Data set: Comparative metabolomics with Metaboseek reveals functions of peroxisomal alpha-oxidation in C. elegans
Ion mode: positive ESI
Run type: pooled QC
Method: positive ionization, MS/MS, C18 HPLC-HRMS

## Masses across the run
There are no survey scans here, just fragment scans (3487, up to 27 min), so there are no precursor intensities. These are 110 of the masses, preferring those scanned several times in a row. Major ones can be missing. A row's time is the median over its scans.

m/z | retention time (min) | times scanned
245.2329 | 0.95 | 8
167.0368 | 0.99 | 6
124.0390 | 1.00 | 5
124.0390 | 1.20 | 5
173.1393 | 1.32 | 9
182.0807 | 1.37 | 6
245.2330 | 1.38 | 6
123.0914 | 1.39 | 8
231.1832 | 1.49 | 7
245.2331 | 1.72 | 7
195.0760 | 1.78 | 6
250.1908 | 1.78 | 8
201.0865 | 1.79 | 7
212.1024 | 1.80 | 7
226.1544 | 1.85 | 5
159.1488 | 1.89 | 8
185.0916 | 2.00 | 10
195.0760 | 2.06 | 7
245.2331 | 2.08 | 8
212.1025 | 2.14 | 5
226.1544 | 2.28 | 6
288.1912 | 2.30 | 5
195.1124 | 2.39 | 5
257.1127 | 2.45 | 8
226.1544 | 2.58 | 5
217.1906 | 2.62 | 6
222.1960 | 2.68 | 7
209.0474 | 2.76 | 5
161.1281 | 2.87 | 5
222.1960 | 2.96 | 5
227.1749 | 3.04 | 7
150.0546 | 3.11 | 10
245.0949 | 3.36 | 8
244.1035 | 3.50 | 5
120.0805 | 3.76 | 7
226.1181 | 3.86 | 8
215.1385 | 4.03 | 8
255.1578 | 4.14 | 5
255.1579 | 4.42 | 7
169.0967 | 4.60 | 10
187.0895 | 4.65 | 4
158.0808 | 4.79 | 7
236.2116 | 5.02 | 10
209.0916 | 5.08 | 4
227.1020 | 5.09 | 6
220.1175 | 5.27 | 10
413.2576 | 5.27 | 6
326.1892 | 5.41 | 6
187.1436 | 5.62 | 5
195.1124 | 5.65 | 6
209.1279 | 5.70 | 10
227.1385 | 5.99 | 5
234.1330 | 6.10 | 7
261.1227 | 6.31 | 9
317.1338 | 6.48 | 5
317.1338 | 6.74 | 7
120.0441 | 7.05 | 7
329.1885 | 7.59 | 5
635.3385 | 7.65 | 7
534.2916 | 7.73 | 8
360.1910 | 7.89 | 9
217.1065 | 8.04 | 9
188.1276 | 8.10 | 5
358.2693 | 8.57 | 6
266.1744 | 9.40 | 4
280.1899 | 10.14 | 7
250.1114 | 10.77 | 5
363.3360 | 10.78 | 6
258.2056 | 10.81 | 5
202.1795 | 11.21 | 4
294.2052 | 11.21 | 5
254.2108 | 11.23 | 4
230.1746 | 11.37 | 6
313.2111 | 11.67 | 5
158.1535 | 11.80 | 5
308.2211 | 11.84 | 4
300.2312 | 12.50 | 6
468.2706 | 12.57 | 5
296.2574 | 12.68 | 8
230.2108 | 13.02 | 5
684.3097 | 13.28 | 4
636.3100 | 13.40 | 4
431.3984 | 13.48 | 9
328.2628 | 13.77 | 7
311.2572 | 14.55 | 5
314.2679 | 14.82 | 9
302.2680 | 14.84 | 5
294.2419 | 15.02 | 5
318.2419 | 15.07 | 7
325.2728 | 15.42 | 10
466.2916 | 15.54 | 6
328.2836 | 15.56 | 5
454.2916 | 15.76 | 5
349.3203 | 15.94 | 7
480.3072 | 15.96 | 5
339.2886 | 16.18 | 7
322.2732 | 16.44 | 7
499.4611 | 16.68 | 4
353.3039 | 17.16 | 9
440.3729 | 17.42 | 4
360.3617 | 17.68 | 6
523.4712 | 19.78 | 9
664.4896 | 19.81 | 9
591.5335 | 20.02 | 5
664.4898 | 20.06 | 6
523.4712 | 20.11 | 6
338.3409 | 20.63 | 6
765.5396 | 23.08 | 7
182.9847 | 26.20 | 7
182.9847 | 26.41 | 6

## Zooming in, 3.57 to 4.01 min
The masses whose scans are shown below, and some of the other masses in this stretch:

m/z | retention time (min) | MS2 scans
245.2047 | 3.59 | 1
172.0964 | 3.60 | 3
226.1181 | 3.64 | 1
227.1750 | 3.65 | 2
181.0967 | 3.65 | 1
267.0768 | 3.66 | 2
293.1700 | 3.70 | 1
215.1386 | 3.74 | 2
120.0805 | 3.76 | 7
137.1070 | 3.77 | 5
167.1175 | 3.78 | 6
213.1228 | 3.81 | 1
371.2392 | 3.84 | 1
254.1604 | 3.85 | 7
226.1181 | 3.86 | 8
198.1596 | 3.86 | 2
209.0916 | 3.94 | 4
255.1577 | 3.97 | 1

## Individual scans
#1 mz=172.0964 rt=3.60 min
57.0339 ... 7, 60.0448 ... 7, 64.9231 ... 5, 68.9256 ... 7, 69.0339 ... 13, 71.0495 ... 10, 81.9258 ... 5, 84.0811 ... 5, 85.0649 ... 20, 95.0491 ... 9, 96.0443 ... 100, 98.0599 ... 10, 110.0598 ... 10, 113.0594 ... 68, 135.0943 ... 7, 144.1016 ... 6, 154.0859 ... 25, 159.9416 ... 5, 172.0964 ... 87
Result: Composition C8H14NO3+; not identified further.
Assigned peaks: 57.0339 C3H5O+ | 60.0448 C2H6NO+ | 69.0339 C4H5O+ | 71.0495 C4H7O+ | 84.0811 C5H10N+ (loss of C3H4O3) | 85.0649 C5H9O+ (loss of C3H5NO2) | 95.0491 C6H7O+ (loss of C2H7NO2) | 96.0443 C5H6NO+ (loss of C3H8O2) | 98.0599 C5H8NO+ (loss of C3H6O2) | 110.0598 C6H8NO+ (loss of C2H6O2) | 113.0594 C6H9O2+ (loss of C2H5NO) | 144.1016 C7H14NO2+ (loss of CO) | 154.0859 C8H12NO2+ (loss of H2O) | 172.0964 C8H14NO3+ (precursor)

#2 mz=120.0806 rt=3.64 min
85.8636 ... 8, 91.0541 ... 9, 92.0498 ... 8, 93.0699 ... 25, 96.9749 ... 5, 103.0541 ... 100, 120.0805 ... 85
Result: Composition C8H10N+; not identified further.
Assigned peaks: 91.0541 C7H7+ (loss of CH3N) | 92.0498 C6H6N+ (loss of C2H4) | 93.0699 C7H9+ (loss of HCN) | 103.0541 C8H7+ (loss of NH3) | 120.0805 C8H10N+ (precursor)

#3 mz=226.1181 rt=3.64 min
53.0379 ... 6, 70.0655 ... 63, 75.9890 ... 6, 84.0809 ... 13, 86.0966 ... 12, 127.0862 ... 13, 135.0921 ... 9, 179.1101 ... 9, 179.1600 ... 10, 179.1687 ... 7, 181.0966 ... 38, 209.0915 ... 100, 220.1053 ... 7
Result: Composition C10H16N3O3+; not identified further.
Ranked candidates for C10H15N3O3 [M+H]+: NC(=O)CCC1NC(=O)C2CCCN2C1=O (in silico) (10%) | 5-oxo-N-(pyrrolidine-2-carbonyl)pyrrolidine-2-carboxamide, O=C1CCC(C(=O)NC(=O)C2CCCN2)N1 (5%) | other (85%)
Assigned peaks: 53.0379 C4H5+ | 70.0655 C4H8N+ | 84.0809 C5H10N+ | 86.0966 C5H12N+ | 127.0862 C6H11N2O+ (loss of C4H5NO2) | 135.0921 C8H11N2+ (loss of C2H5NO3) | 181.0966 C9H13N2O2+ (loss of CH3NO) | 209.0915 C10H13N2O3+ (loss of NH3)

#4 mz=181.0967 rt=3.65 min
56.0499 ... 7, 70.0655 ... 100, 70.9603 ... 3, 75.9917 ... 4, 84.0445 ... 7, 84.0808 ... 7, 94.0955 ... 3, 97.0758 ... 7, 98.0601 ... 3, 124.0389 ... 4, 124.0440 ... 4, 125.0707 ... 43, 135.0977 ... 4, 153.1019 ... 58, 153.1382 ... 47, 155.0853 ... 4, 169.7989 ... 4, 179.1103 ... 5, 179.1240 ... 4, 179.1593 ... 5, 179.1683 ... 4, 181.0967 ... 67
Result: Composition C9H13N2O2+; not identified further.
Ranked candidates: O=C1NC(CCO)C(=O)N2CCCC12 as [M+H-H2O]+ (6%) | CC=C1NC(=O)C2CCCN2C1=O as [M+H]+ (6%) | other (88%)
Assigned peaks: 56.0499 C3H6N+ | 70.0655 C4H8N+ | 84.0445 C4H6NO+ (loss of C5H7NO) | 84.0808 C5H10N+ (loss of C4H3NO2) | 97.0758 C5H9N2+ (loss of C4H4O2) | 124.0389 C6H6NO2+ (loss of C3H7N) | 125.0707 C6H9N2O+ (loss of C3H4O) | 153.1019 C8H13N2O+ (loss of CO) | 181.0967 C9H13N2O2+ (precursor)

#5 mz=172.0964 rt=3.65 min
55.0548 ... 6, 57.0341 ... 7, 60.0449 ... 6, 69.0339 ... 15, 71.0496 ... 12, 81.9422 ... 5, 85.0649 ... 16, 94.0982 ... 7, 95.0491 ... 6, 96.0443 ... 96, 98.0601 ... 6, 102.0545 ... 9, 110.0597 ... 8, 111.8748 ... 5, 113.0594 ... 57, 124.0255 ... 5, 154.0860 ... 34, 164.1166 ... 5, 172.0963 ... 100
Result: Composition C8H14NO3+; not identified further.
Assigned peaks: 55.0548 C4H7+ | 57.0341 C3H5O+ | 60.0449 C2H6NO+ | 69.0339 C4H5O+ | 71.0496 C4H7O+ | 85.0649 C5H9O+ (loss of C3H5NO2) | 95.0491 C6H7O+ (loss of C2H7NO2) | 96.0443 C5H6NO+ (loss of C3H8O2) | 98.0601 C5H8NO+ (loss of C3H6O2) | 102.0545 C4H8NO2+ (loss of C4H6O) | 110.0597 C6H8NO+ (loss of C2H6O2) | 113.0594 C6H9O2+ (loss of C2H5NO) | 154.0860 C8H12NO2+ (loss of H2O) | 172.0963 C8H14NO3+ (precursor)

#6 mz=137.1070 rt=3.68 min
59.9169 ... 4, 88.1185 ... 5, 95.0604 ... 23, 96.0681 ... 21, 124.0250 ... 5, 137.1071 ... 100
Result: Likely formula C8H12N2 ([M+H]+, ion C8H13N2+).
Assigned peaks: 95.0604 C5H7N2+ (loss of C3H6) | 137.1071 C8H13N2+ (precursor)

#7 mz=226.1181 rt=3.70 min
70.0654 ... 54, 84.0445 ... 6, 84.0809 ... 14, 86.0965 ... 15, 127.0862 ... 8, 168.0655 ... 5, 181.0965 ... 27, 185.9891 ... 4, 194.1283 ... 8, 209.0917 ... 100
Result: Composition C10H16N3O3+; not identified further. Class: Carboxylic acids and derivatives.
Ranked candidates for C10H15N3O3 [M+H]+: NC(=O)CCC1NC(=O)C2CCCN2C1=O (in silico) (10%) | 5-oxo-N-(pyrrolidine-2-carbonyl)pyrrolidine-2-carboxamide, O=C1CCC(C(=O)NC(=O)C2CCCN2)N1 (5%) | other (85%)
Assigned peaks: 70.0654 C4H8N+ | 84.0445 C4H6NO+ | 84.0809 C5H10N+ | 86.0965 C5H12N+ | 127.0862 C6H11N2O+ (loss of C4H5NO2) | 168.0655 C8H10NO3+ (loss of C2H6N2) | 181.0965 C9H13N2O2+ (loss of CH3NO) | 209.0917 C10H13N2O3+ (loss of NH3)

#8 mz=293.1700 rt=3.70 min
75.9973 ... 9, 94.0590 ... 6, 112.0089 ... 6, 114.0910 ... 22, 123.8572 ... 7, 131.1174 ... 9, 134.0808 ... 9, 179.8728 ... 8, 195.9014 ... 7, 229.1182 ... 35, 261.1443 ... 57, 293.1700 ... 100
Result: Tentative composition C12H25N2O6+.
Ranked candidates for C12H24N2O6 [M+H]+: N,N'-bis(2,2-dimethoxyethyl)-N,N'-dimethyloxamide, COC(CN(C)C(=O)C(=O)N(C)CC(OC)OC)OC (20%) | NCCCCCC(=O)NC1OC(CO)C(O)C(O)C1O (4%) | other (76%)
Assigned peaks: 114.0910 C6H12NO+ | 131.1174 C6H15N2O+ | 134.0808 C5H12NO3+ | 229.1182 C10H17N2O4+ | 261.1443 C11H21N2O5+ (loss of CH4O) | 293.1700 C12H25N2O6+ (precursor)

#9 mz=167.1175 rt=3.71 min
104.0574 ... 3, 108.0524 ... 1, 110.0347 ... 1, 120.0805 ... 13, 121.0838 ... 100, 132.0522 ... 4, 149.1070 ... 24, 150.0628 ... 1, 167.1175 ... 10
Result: Likely formula C9H14N2O ([M+H]+, ion C9H15N2O+). Much of the strong signal is not assigned to this ion.

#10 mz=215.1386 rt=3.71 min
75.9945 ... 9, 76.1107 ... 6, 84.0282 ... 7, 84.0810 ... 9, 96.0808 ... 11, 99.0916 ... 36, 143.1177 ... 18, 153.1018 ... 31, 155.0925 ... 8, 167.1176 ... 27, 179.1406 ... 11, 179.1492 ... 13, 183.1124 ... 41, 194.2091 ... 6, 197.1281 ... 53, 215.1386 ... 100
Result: Likely formula C10H18N2O3 ([M+H]+, ion C10H19N2O3+).
Assigned peaks: 84.0810 C5H10N+ | 96.0808 C6H10N+ | 99.0916 C5H11N2+ | 143.1177 C7H15N2O+ (loss of C3H4O2) | 153.1018 C8H13N2O+ (loss of C2H6O2) | 167.1176 C9H15N2O+ (loss of CH4O2) | 183.1124 C9H15N2O2+ (loss of CH4O) | 197.1281 C10H17N2O2+ (loss of H2O) | 215.1386 C10H19N2O3+ (precursor)

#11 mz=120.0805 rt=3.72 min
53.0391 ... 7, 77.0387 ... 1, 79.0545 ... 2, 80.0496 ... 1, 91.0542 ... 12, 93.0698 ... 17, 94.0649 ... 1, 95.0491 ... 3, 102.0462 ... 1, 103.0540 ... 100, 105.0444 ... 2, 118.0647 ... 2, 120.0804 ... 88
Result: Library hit: Phenylethanolamine; C8H11NO; [M+H-H2O]+; NCC(O)c1ccccc1.
Assigned peaks: 53.0391 C4H5+ (loss of C4H5N) | 79.0545 C6H7+ (loss of C2H3N) | 91.0542 C7H7+ benzyl/tropylium | 93.0698 C7H9+ (loss of HCN) | 103.0540 C8H7+ (loss of NH3) | 120.0804 C8H10N+ (precursor)

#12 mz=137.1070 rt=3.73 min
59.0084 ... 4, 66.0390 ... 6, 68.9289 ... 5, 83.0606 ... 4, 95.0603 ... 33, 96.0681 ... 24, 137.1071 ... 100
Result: Likely formula C8H12N2 ([M+H]+, ion C8H13N2+).
Assigned peaks: 83.0606 C4H7N2+ (loss of C4H6) | 95.0603 C5H7N2+ (loss of C3H6) | 137.1071 C8H13N2+ (precursor)

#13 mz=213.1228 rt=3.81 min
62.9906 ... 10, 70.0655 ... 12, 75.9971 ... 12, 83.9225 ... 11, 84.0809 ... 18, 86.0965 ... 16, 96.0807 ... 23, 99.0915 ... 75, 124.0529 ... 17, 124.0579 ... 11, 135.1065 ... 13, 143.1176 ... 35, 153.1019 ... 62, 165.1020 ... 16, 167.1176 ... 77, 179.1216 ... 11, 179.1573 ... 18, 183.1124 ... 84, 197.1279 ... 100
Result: Composition C10H17N2O3+; not identified further.
Assigned peaks: 70.0655 C4H8N+ | 84.0809 C5H10N+ | 86.0965 C5H12N+ | 96.0807 C6H10N+ | 99.0915 C5H11N2+ | 143.1176 C7H15N2O+ (loss of C3H2O2) | 153.1019 C8H13N2O+ (loss of C2H4O2) | 165.1020 C9H13N2O+ (loss of CH4O2) | 167.1176 C9H15N2O+ (loss of CH2O2) | 183.1124 C9H15N2O2+ (loss of CH2O)

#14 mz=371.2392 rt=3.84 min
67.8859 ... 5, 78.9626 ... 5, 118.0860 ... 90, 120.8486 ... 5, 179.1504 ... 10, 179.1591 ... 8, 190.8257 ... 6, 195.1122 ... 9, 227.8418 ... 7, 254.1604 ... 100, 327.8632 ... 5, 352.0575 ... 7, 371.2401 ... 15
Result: Fragments with one fitting formula: 118.0860 C5H12NO2+.

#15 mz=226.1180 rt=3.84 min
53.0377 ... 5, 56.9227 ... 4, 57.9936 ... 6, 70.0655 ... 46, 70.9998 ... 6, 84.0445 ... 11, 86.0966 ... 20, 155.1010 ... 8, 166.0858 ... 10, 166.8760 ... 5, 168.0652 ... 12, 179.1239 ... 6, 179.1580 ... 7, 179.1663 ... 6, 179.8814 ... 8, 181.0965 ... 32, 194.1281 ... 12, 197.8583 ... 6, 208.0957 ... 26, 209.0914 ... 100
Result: Likely formula C10H15N3O3 ([M+H]+, ion C10H16N3O3+).
Ranked candidates for C10H15N3O3 [M+H]+: 5-oxo-N-(pyrrolidine-2-carbonyl)pyrrolidine-2-carboxamide, O=C1CCC(C(=O)NC(=O)C2CCCN2)N1 (14%) | NC(=O)CCC1NC(=O)C2CCCN2C1=O (in silico) (3%) | other (83%)
Assigned peaks: 53.0377 C4H5+ | 70.0655 C4H8N+ | 84.0445 C4H6NO+ | 86.0966 C5H12N+ | 166.0858 C9H12NO2+ (loss of CH4N2O) | 168.0652 C8H10NO3+ (loss of C2H6N2) | 181.0965 C9H13N2O2+ (loss of CH3NO) | 209.0914 C10H13N2O3+ (loss of NH3)

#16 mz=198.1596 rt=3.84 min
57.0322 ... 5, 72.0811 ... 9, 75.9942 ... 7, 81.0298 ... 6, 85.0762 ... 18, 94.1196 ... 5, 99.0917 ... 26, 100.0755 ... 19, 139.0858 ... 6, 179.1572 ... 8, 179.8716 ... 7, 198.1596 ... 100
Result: Tentative composition C10H20N3O+.
Ranked candidates for C10H19N3O [M+H]+: 2-piperazin-1-yl-1-pyrrolidin-1-ylethanone, O=C(CN1CCNCC1)N1CCCC1 (22%) | other (78%)
Assigned peaks: 72.0811 C4H10N+ | 85.0762 C4H9N2+ | 99.0917 C5H11N2+ (loss of C5H9NO) | 100.0755 C5H10NO+ (loss of C5H10N2) | 139.0858 C7H11N2O+ (loss of C3H9N) | 198.1596 C10H20N3O+ (precursor)

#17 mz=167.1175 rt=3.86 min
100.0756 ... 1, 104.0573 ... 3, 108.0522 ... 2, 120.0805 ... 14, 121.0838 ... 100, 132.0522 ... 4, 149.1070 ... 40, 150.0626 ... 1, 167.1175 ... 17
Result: Tentative composition C9H15N2O+. Much of the strong signal is not assigned to this ion.

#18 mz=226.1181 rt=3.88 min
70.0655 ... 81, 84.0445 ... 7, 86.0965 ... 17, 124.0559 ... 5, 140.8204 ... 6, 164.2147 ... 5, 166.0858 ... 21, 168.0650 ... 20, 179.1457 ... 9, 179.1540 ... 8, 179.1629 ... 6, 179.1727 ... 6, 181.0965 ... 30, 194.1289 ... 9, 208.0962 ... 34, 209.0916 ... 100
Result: Likely formula C10H15N3O3 ([M+H]+, ion C10H16N3O3+). Class: Carboxylic acids and derivatives.
Ranked candidates for C10H15N3O3 [M+H]+: 5-oxo-N-(pyrrolidine-2-carbonyl)pyrrolidine-2-carboxamide, O=C1CCC(C(=O)NC(=O)C2CCCN2)N1 (14%) | NC(=O)CCC1NC(=O)C2CCCN2C1=O (in silico) (3%) | other (83%)
Assigned peaks: 70.0655 C4H8N+ | 84.0445 C4H6NO+ | 86.0965 C5H12N+ | 166.0858 C9H12NO2+ (loss of CH4N2O) | 168.0650 C8H10NO3+ (loss of C2H6N2) | 181.0965 C9H13N2O2+ (loss of CH3NO) | 209.0916 C10H13N2O3+ (loss of NH3)

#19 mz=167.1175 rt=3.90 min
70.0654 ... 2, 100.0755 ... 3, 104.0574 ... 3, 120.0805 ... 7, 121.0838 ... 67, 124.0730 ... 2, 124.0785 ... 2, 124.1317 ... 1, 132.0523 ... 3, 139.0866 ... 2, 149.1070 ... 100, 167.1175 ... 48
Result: Likely formula C9H14N2O ([M+H]+, ion C9H15N2O+).
Assigned peaks: 120.0805 C8H10N+ (loss of CH5NO) | 149.1070 C9H13N2+ (loss of H2O) | 167.1175 C9H15N2O+ (precursor)

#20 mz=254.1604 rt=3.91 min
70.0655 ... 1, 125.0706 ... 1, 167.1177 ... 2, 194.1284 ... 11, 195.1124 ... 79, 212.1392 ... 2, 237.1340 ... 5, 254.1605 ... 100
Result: [M+H]+ of C11H19N5O2; a weak lead is Verpacamide A, NC(N)=NCCCC1NC(=O)C2CCCN2C1=O or something close to it. Class: Carboxylic acids and derivatives.
Assigned peaks: 194.1284 C10H16N3O+ (loss of CH4N2O) | 195.1124 C10H15N2O2+ (loss of CH5N3) | 237.1340 C11H17N4O2+ (loss of NH3) | 254.1605 C11H20N5O2+ (precursor)

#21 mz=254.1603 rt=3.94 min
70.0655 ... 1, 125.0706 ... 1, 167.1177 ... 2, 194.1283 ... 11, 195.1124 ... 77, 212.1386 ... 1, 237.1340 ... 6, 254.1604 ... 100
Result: [M+H]+ of C11H19N5O2; a weak lead is Verpacamide A, NC(N)=NCCCC1NC(=O)C2CCCN2C1=O or something close to it.
Assigned peaks: 194.1283 C10H16N3O+ (loss of CH4N2O) | 195.1124 C10H15N2O2+ (loss of CH5N3) | 237.1340 C11H17N4O2+ (loss of NH3) | 254.1604 C11H20N5O2+ (precursor)

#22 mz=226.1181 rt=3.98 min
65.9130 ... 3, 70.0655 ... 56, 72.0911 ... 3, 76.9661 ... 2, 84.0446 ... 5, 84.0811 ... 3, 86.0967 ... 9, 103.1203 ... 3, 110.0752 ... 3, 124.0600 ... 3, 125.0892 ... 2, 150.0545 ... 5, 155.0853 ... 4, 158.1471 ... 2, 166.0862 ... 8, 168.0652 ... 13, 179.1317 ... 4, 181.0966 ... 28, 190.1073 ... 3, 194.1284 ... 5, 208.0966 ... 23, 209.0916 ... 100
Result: Likely formula C10H15N3O3 ([M+H]+, ion C10H16N3O3+).
Ranked candidates for C10H15N3O3 [M+H]+: 5-oxo-N-(pyrrolidine-2-carbonyl)pyrrolidine-2-carboxamide, O=C1CCC(C(=O)NC(=O)C2CCCN2)N1 (14%) | NC(=O)CCC1NC(=O)C2CCCN2C1=O (in silico) (3%) | other (83%)
Assigned peaks: 70.0655 C4H8N+ | 84.0446 C4H6NO+ | 86.0967 C5H12N+ | 150.0545 C8H8NO2+ (loss of C2H8N2O) | 166.0862 C9H12NO2+ (loss of CH4N2O) | 168.0652 C8H10NO3+ (loss of C2H6N2) | 181.0966 C9H13N2O2+ (loss of CH3NO) | 209.0916 C10H13N2O3+ (loss of NH3)

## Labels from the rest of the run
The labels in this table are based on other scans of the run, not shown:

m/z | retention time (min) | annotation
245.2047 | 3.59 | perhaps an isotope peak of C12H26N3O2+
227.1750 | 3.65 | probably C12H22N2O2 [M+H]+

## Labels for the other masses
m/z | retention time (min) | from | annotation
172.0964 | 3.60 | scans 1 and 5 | C8H14NO3+
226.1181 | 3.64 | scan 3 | C10H16N3O3+
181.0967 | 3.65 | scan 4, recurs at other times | C9H13N2O2+ (perhaps background, or a peak's tail)
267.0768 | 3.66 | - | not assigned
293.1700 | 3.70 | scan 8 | tentatively C12H25N2O6+
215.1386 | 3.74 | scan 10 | probably C10H18N2O3 [M+H]+
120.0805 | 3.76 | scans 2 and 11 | putatively Phenylethanolamine, C8H11NO [M+H-H2O]+
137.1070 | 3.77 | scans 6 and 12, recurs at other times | probably C8H12N2 [M+H]+ (perhaps background, or a peak's tail)
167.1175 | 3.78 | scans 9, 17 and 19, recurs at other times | probably C9H14N2O [M+H]+ (the spectrum may be mixed) (perhaps background, or a peak's tail)
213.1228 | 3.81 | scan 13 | C10H17N2O3+
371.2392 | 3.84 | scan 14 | not assigned
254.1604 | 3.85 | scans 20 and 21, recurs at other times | tentatively Verpacamide A or an isomer, C11H19N5O2 [M+H]+ (perhaps background, or a peak's tail)
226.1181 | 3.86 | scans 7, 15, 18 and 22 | probably C10H15N3O3 [M+H]+
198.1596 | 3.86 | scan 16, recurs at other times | tentatively C10H20N3O+ (perhaps background, or a peak's tail)
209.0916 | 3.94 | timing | probably [M+H-NH3]+ of the molecule that gives 226.1181 (C10H15N3O3)
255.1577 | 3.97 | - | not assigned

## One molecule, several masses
- At 3.86 min, 2 masses probably come from one molecule, C10H15N3O3: 226.1181 [M+H]+ and 209.0916 [M+H-NH3]+.